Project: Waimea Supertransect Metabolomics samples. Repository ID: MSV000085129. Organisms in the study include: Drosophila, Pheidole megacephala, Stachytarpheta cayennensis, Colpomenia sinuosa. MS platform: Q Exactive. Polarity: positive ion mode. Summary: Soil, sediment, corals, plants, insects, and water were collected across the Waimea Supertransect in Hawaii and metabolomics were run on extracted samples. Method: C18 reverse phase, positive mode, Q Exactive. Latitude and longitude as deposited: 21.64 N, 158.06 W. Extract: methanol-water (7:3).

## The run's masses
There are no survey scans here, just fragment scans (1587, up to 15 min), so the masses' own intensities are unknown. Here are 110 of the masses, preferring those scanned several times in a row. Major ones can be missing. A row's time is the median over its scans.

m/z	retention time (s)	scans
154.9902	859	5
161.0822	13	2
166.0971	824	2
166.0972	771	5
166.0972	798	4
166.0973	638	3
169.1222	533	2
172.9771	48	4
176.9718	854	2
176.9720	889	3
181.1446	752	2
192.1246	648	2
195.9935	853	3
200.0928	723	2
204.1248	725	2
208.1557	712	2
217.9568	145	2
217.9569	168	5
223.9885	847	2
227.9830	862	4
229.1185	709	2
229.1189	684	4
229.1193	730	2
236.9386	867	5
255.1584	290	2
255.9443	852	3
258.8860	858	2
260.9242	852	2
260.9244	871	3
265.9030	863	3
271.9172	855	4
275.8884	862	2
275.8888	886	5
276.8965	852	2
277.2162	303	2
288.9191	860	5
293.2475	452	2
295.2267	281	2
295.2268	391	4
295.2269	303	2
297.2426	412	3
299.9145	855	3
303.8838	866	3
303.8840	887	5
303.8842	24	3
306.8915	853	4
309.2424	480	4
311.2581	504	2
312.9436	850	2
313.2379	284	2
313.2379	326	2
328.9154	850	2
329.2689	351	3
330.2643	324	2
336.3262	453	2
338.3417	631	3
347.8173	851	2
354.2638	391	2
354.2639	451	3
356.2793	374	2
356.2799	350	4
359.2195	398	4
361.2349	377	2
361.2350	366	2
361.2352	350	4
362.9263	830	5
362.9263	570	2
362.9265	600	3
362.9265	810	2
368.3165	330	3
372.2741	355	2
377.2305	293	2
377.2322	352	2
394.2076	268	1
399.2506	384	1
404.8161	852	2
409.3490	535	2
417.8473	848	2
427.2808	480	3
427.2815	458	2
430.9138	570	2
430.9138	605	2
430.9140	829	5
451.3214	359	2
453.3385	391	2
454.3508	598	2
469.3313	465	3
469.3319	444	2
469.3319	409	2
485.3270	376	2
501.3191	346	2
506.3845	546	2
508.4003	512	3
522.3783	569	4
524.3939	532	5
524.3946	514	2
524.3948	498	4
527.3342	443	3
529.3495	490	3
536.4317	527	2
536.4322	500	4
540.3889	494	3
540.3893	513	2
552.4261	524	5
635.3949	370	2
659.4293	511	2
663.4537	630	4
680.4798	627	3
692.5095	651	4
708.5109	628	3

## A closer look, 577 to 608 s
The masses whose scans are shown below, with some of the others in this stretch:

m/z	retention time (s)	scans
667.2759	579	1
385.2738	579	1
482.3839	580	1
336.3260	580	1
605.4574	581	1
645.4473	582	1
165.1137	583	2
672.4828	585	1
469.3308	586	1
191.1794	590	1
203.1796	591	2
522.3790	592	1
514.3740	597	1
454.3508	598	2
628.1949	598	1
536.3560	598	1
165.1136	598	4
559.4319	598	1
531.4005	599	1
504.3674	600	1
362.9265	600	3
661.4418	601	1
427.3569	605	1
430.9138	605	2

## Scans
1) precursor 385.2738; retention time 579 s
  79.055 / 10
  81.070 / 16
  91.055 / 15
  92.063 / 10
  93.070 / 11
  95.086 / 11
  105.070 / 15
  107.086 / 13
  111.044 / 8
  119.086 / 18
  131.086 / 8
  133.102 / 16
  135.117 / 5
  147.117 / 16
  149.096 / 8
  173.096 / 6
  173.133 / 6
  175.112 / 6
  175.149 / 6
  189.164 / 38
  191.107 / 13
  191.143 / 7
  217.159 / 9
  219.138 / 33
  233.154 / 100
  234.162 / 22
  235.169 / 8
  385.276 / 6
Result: Ion formula probably C25H37O3+.
Peak assignments:
79.055: C6H7+
81.070: C6H9+
91.055: C7H7+
92.063: C7H8+•
93.070: C7H9+
95.086: C7H11+
105.070: C8H9+
107.086: C8H11+
111.044: C6H7O2+
119.086: C9H11+
131.086: C10H11+
133.102: C10H13+
135.117: C10H15+
147.117: C11H15+
149.096: C10H13O+
173.096: C12H13O+
173.133: C13H17+
175.112: C12H15O+
175.149: C13H19+
189.164: C14H21+
191.107: C12H15O2+
191.143: C13H19O+
217.159: C15H21O+
219.138: C14H19O2+
233.154: C15H21O2+
234.162: C15H22O2+•
235.169: C15H23O2+
385.276: precursor

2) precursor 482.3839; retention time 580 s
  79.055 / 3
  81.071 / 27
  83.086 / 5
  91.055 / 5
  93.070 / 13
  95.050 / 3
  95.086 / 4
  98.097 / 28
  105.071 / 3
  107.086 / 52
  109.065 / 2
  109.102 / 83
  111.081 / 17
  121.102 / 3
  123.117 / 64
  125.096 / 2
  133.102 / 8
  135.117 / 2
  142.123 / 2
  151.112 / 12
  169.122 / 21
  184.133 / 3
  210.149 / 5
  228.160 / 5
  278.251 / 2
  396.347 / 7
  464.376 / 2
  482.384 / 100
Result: Ion formula probably C28H52NO5+. Another ion of the same compound would help confirm this.
Peak assignments:
79.055: C6H7+
81.071: C6H9+
83.086: C6H11+
91.055: C7H7+
93.070: C7H9+
95.086: C7H11+
98.097: C6H12N+
107.086: C8H11+
109.102: C8H13+
111.081: C7H11O+
123.117: C9H15+
133.102: C10H13+
151.112: C10H15O+
169.122: C10H17O2+
210.149: C12H20NO2+
228.160: C12H22NO3+
396.347: C24H46NO3+ (C4H6O2 lost)
482.384: precursor

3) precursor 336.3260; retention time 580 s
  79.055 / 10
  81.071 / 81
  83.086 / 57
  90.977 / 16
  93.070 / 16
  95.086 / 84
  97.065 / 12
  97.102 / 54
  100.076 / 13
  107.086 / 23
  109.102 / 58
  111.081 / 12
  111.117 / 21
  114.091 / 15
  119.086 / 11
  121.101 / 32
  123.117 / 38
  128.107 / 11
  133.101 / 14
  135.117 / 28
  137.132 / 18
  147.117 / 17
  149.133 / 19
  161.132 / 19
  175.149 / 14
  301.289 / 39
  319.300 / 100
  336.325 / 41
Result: Ion C22H42NO+, likely [M+H]+ of C22H41NO; structure open.
Peak assignments:
79.055: C6H7+
81.071: C6H9+
83.086: C6H11+
93.070: C7H9+
95.086: C7H11+
97.065: C6H9O+
97.102: C7H13+
100.076: C5H10NO+
107.086: C8H11+
109.102: C8H13+
111.081: C7H11O+
111.117: C8H15+
114.091: C6H12NO+
119.086: C9H11+
121.101: C9H13+
123.117: C9H15+
128.107: C7H14NO+
133.101: C10H13+
135.117: C10H15+
137.132: C10H17+
147.117: C11H15+
149.133: C11H17+
161.132: C12H17+
175.149: C13H19+
301.289: C22H37+ (H2O + NH3 lost)
319.300: C22H39O+ (NH3 lost)
336.325: precursor

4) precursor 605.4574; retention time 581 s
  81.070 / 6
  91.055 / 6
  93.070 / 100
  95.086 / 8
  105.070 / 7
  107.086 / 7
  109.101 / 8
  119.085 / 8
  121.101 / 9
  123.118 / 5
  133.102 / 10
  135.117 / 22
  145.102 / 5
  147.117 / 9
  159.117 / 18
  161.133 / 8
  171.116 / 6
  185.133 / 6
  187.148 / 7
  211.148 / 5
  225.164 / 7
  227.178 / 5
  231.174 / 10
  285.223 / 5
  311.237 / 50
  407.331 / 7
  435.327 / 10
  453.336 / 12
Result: Ion formula C40H61O4+; adduct and structure open.
Peak assignments:
81.070: C6H9+
91.055: C7H7+
93.070: C7H9+
95.086: C7H11+
105.070: C8H9+
107.086: C8H11+
109.101: C8H13+
119.085: C9H11+
121.101: C9H13+
123.118: C9H15+
133.102: C10H13+
135.117: C10H15+
145.102: C11H13+
147.117: C11H15+
159.117: C12H15+
161.133: C12H17+
185.133: C14H17+
187.148: C14H19+
211.148: C16H19+
225.164: C17H21+
231.174: C16H23O+
285.223: C20H29O+
311.237: C22H31O+
407.331: C29H43O+
435.327: C30H43O2+
453.336: C30H45O3+

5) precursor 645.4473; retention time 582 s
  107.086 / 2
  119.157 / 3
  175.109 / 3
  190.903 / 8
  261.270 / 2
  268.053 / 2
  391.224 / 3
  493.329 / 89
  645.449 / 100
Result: Tentative formulas, best first: C33H67NaO8P+, score 0.65; C35H66O8P+, score 0.13. The first would be C33H67O8P as [M+Na]+. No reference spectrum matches.

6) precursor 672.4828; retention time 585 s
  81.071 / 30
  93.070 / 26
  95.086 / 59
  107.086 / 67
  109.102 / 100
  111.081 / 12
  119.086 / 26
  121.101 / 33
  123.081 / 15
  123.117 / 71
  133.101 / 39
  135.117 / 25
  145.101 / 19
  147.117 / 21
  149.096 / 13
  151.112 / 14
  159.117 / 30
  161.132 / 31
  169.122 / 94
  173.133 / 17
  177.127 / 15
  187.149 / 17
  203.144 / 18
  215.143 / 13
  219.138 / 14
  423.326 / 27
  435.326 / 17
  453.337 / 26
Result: Ion formula probably C40H66NO7+.
Ranked candidates for C40H62O7 [M+NH4]+:
0.12 CC=C(C)C(=O)OC1C(OC(=O)C(C)=CC)C2(CO)C(O)CC3(C)C(=CCC4C5(C)CCC(O)C(C)(C)C5CCC43C)C2CC1(C)C
0.11 CC=C(C)C(=O)OC1C(OC(=O)C(C)CC)C2(C=O)C(O)CC3(C)C(=CCC4C5(C)CCC(O)C(C)(C)C5CCC43C)C2CC1(C)C
0.06 CC=CC(=O)OC1C(OC(=O)C(C)=CC)C2(CO)C(O)CC3(C)C(=CCC4C5(C)CCC(C)C(C)(CO)C5CCC43C)C2CC1(C)C
0.05 CC=C(C)C(=O)OC1C(OC(=O)C(C)=CC)C2(CO)C(CC1(C)C)C1=CCC3C4(C)CCCC(C)(C)C4CCC3(C)C1(C)C(O)C2O
0.66 something else
Peak assignments:
81.071: C6H9+
93.070: C7H9+
95.086: C7H11+
107.086: C8H11+
109.102: C8H13+
111.081: C7H11O+
119.086: C9H11+
121.101: C9H13+
123.081: C8H11O+
123.117: C9H15+
133.101: C10H13+
135.117: C10H15+
145.101: C11H13+
147.117: C11H15+
149.096: C10H13O+
151.112: C10H15O+
159.117: C12H15+
161.132: C12H17+
169.122: C10H17O2+
173.133: C13H17+
177.127: C12H17O+
187.149: C14H19+
203.144: C14H19O+
215.143: C15H19O+
219.138: C14H19O2+
423.326: C29H43O2+
435.326: C30H43O2+
453.337: C30H45O3+

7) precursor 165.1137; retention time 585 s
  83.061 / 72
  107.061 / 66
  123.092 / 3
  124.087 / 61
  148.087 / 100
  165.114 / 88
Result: Ion formula C8H13N4+; adduct and structure open.
Peak assignments:
83.061: C4H7N2+ (C4H6N2 lost)
107.061: C6H7N2+ (C2H6N2 lost)
124.087: C6H10N3+ (C2H3N lost)
148.087: C8H10N3+ (NH3 lost)
165.114: precursor

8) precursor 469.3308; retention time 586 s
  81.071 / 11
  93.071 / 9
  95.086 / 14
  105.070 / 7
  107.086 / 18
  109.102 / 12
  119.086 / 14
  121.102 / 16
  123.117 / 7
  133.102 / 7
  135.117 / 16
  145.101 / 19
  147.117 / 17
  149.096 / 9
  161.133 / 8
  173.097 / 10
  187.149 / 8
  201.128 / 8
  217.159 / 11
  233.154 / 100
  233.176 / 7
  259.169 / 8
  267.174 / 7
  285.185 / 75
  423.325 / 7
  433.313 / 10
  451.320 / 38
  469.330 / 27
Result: Ion C30H45O4+, likely [M+H]+ of C30H44O4; structure open.
Ranked candidates for C30H44O4 [M+H]+:
0.45 Ganoderic acid dm, CC(=CCCC(C)C1CCC2(C)C3=C(CCC12C)C1(C)CCC(=O)C(C)(C)C1CC3=O)C(=O)O
0.55 something else
Peak assignments:
81.071: C6H9+
93.071: C7H9+
95.086: C7H11+
105.070: C8H9+
107.086: C8H11+
109.102: C8H13+
119.086: C9H11+
121.102: C9H13+
123.117: C9H15+
133.102: C10H13+
135.117: C10H15+
145.101: C11H13+
147.117: C11H15+
149.096: C10H13O+
161.133: C12H17+
173.097: C12H13O+
187.149: C14H19+
201.128: C14H17O+
217.159: C15H21O+
233.154: C15H21O2+
233.176: C12H25O4+
259.169: C17H23O2+
267.174: C19H23O+
285.185: C19H25O2+
423.325: C29H43O2+ (CH2O2 lost)
433.313: C30H41O2+ (2 H2O lost)
451.320: C30H43O3+ (H2O lost)
469.330: precursor

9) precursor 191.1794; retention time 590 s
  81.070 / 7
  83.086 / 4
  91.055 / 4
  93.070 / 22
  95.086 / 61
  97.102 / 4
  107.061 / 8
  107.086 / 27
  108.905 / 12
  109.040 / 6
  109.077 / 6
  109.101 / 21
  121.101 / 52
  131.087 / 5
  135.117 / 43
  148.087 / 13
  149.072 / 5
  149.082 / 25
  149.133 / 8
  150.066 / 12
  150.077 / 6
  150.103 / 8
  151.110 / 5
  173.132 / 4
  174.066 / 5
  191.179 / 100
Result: Ion formula C14H23+; adduct and structure open.
Peak assignments:
81.070: C6H9+
83.086: C6H11+
91.055: C7H7+
93.070: C7H9+ (C7H14 lost)
95.086: C7H11+ (C7H12 lost)
97.102: C7H13+ (C7H10 lost)
107.086: C8H11+ (C6H12 lost)
109.101: C8H13+ (C6H10 lost)
121.101: C9H13+ (C5H10 lost)
135.117: C10H15+ (C4H8 lost)
149.133: C11H17+ (C3H6 lost)
191.179: precursor

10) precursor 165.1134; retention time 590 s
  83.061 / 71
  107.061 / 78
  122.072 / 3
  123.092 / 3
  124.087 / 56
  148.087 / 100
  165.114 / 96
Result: Ion formula C8H13N4+; adduct and structure open.
Peak assignments:
83.061: C4H7N2+ (C4H6N2 lost)
107.061: C6H7N2+ (C2H6N2 lost)
124.087: C6H10N3+ (C2H3N lost)
148.087: C8H10N3+ (NH3 lost)
165.114: precursor

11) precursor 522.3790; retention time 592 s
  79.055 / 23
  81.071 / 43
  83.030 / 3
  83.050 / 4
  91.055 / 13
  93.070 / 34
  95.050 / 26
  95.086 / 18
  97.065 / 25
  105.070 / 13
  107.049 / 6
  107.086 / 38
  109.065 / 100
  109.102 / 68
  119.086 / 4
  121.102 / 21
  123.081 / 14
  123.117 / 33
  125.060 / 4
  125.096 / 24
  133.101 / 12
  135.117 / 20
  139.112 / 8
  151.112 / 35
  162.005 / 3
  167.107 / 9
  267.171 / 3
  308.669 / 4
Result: Ion formula probably C30H52NO6+.
Peak assignments:
79.055: C6H7+
81.071: C6H9+
91.055: C7H7+
93.070: C7H9+
95.050: C6H7O+
95.086: C7H11+
97.065: C6H9O+
105.070: C8H9+
107.049: C7H7O+
107.086: C8H11+
109.065: C7H9O+
109.102: C8H13+
119.086: C9H11+
121.102: C9H13+
123.081: C8H11O+
123.117: C9H15+
125.060: C7H9O2+
125.096: C8H13O+
133.101: C10H13+
135.117: C10H15+
139.112: C9H15O+
151.112: C10H15O+
167.107: C10H15O2+

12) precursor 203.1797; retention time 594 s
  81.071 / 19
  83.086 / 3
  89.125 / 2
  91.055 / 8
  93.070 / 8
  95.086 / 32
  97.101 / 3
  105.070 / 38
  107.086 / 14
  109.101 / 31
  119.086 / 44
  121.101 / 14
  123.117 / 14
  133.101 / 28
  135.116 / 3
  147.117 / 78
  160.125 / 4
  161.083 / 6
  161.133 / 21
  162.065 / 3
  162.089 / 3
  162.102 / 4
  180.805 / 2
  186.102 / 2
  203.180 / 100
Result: Ion formula C15H23+; adduct and structure open.
Peak assignments:
81.071: C6H9+
91.055: C7H7+
93.070: C7H9+
95.086: C7H11+
105.070: C8H9+ (C7H14 lost)
107.086: C8H11+ (C7H12 lost)
109.101: C8H13+ (C7H10 lost)
119.086: C9H11+ (C6H12 lost)
121.101: C9H13+ (C6H10 lost)
123.117: C9H15+ (C6H8 lost)
133.101: C10H13+ (C5H10 lost)
147.117: C11H15+ (C4H8 lost)
161.133: C12H17+ (C3H6 lost)
203.180: precursor

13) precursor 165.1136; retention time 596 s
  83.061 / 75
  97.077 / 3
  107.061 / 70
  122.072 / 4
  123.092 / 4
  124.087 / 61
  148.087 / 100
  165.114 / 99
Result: Ion formula C8H13N4+; adduct and structure open.
Peak assignments:
83.061: C4H7N2+ (C4H6N2 lost)
107.061: C6H7N2+ (C2H6N2 lost)
124.087: C6H10N3+ (C2H3N lost)
148.087: C8H10N3+ (NH3 lost)
165.114: precursor

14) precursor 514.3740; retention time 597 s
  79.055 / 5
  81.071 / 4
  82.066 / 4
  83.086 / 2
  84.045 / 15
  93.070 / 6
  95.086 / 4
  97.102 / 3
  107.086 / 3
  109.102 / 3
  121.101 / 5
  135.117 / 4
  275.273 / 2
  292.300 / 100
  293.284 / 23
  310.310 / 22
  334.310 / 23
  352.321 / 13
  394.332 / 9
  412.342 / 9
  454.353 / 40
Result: Ion C28H52NO7+, likely [M+H]+ of C28H51NO7; structure open. Class: Carboxylic acids and derivatives.
Ranked candidates for C28H51NO7 [M+H]+:
0.17 CCCCCCCCCCCCCCCCC(OC(C)=O)C(OC(C)=O)C(COC(C)=O)NC(C)=O (in silico)
0.83 something else
Peak assignments:
79.055: C6H7+
81.071: C6H9+
82.066: C5H8N+
84.045: C4H6NO+
93.070: C7H9+
121.101: C9H13+
292.300: C20H38N+
293.284: C20H37O+
310.310: C20H40NO+
334.310: C22H40NO+
352.321: C22H42NO2+
394.332: C24H44NO3+
412.342: C24H46NO4+
454.353: C26H48NO5+ (C2H4O2 lost)

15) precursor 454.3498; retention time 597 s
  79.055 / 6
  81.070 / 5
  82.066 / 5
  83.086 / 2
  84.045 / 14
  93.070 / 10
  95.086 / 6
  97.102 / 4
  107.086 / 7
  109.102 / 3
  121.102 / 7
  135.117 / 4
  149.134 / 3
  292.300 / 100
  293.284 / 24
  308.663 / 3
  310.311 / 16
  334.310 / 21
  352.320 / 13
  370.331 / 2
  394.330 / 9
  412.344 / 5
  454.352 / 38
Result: Fragments with one fitting formula: 121.102 C9H13+, 107.086 C8H11+, 95.086 C7H11+, 93.070 C7H9+, 84.045 C4H6NO+, 82.066 C5H8N+, 81.070 C6H9+, 79.055 C6H7+. Formula: undetermined. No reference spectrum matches.

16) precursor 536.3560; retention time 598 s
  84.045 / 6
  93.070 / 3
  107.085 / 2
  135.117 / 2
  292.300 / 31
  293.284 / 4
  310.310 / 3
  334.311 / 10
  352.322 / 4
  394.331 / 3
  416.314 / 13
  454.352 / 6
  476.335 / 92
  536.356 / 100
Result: Appears at about the same time as scan 14, and together they fit one molecule, C28H51NO7, as [M+H]+ there and [M+Na]+ here. The ion is then C28H51NNaO7+.
Peak assignments:
84.045: C4H6NO+
292.300: C20H38N+
293.284: C20H37O+
334.311: C22H40NO+
352.322: C22H42NO2+
416.314: C24H43NNaO3+
476.335: C26H47NNaO5+ (C2H4O2 lost)
536.356: precursor

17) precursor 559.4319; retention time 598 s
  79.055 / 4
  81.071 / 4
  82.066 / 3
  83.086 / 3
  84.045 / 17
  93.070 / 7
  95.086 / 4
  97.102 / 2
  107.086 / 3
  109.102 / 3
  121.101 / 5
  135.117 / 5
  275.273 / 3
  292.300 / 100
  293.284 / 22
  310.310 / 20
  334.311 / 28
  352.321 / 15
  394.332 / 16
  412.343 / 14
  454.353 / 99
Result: Fragments with one fitting formula: 121.101 C9H13+, 93.070 C7H9+, 84.045 C4H6NO+. Often a marker: 84.045 (glutamate or glutamine fragment); isomers are possible. Tentative formulas, best first: C30H59N2O7+, score 0.46. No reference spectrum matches.

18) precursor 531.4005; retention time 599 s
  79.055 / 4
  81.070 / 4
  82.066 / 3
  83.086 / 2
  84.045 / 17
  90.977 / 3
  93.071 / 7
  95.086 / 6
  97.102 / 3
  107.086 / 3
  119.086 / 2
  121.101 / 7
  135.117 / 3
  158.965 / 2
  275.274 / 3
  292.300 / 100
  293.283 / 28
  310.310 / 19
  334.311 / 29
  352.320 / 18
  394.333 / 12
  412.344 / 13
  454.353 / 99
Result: Appears at about the same time as scan 14, and the two masses fit one molecule, C28H51NO7, as [M+H]+ there and [M+NH4]+ here. That would make the ion C28H55N2O7+.
Peak assignments:
81.070: C6H9+
84.045: C4H6NO+
93.071: C7H9+
95.086: C7H11+
121.101: C9H13+
292.300: C20H38N+
293.283: C20H37O+
310.310: C20H40NO+
334.311: C22H40NO+
352.320: C22H42NO2+
394.333: C24H44NO3+
412.344: C24H46NO4+
454.353: C26H48NO5+ (C2H7NO2 lost)

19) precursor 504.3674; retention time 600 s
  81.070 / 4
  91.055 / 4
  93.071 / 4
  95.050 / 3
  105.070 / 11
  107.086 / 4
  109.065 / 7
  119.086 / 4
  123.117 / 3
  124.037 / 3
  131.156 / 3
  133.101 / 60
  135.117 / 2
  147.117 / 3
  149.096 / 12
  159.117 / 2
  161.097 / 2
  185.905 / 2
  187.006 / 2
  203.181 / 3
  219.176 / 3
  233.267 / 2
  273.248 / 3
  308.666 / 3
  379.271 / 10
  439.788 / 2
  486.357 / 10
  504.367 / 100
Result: Ion formula probably C30H50NO5+.
Peak assignments:
81.070: C6H9+
91.055: C7H7+
93.071: C7H9+
95.050: C6H7O+
105.070: C8H9+
107.086: C8H11+
109.065: C7H9O+
119.086: C9H11+
123.117: C9H15+
133.101: C10H13+
147.117: C11H15+
149.096: C10H13O+
203.181: C15H23+
219.176: C15H23O+
379.271: C22H37NO4+•
486.357: C30H48NO4+ (H2O lost)
504.367: precursor

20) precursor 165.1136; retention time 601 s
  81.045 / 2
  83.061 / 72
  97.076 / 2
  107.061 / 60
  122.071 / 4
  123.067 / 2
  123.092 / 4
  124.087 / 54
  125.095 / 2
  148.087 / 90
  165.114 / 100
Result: Ion formula C8H13N4+; adduct and structure open.
Peak assignments:
83.061: C4H7N2+ (C4H6N2 lost)
107.061: C6H7N2+ (C2H6N2 lost)
122.071: C6H8N3+ (C2H5N lost)
123.092: C7H11N2+ (CH2N2 lost)
124.087: C6H10N3+ (C2H3N lost)
148.087: C8H10N3+ (NH3 lost)
165.114: precursor

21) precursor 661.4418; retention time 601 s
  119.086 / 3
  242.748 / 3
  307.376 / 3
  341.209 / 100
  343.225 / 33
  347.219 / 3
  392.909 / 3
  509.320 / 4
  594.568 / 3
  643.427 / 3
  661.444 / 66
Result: Tentative formulas, best first: C37H61N2O8+, score 0.37. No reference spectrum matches.

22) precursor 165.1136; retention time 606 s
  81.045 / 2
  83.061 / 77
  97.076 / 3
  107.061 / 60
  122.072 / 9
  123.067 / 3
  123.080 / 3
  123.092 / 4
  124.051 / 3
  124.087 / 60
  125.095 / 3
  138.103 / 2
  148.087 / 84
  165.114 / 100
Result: Ion formula C8H13N4+; adduct and structure open.
Peak assignments:
83.061: C4H7N2+ (C4H6N2 lost)
107.061: C6H7N2+ (C2H6N2 lost)
122.072: C6H8N3+ (C2H5N lost)
123.092: C7H11N2+ (CH2N2 lost)
124.087: C6H10N3+ (C2H3N lost)
148.087: C8H10N3+ (NH3 lost)
165.114: precursor

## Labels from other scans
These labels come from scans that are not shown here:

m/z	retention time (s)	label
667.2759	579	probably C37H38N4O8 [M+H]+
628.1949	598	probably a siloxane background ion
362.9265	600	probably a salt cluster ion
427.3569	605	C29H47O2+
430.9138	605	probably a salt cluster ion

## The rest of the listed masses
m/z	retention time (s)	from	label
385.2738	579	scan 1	tentatively C25H37O3+
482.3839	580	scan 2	tentatively C28H52NO5+
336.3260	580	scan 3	probably C22H41NO [M+H]+
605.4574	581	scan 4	C40H61O4+
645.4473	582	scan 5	not assigned
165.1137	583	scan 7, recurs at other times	C8H13N4+ (perhaps background, or a peak's tail)
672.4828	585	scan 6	tentatively C40H66NO7+
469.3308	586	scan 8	probably C30H44O4 [M+H]+
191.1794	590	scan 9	C14H23+
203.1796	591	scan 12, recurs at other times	C15H23+ (perhaps background, or a peak's tail)
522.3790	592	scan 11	tentatively C30H52NO6+
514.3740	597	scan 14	probably C28H51NO7 [M+H]+
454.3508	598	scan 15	not assigned
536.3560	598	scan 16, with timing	probably [M+Na]+ of the molecule that gives 514.3740 (C28H51NO7)
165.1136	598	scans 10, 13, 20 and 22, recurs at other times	C8H13N4+ (perhaps background, or a peak's tail)
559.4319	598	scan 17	not assigned
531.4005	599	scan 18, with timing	probably [M+NH4]+ of the molecule that gives 514.3740 (C28H51NO7)
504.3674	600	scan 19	tentatively C30H50NO5+
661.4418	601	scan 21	not assigned

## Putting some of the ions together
- At 597 s, 3 masses probably come from one molecule, C28H51NO7: 514.3740 [M+H]+, 536.3560 [M+Na]+ and 531.4005 [M+NH4]+.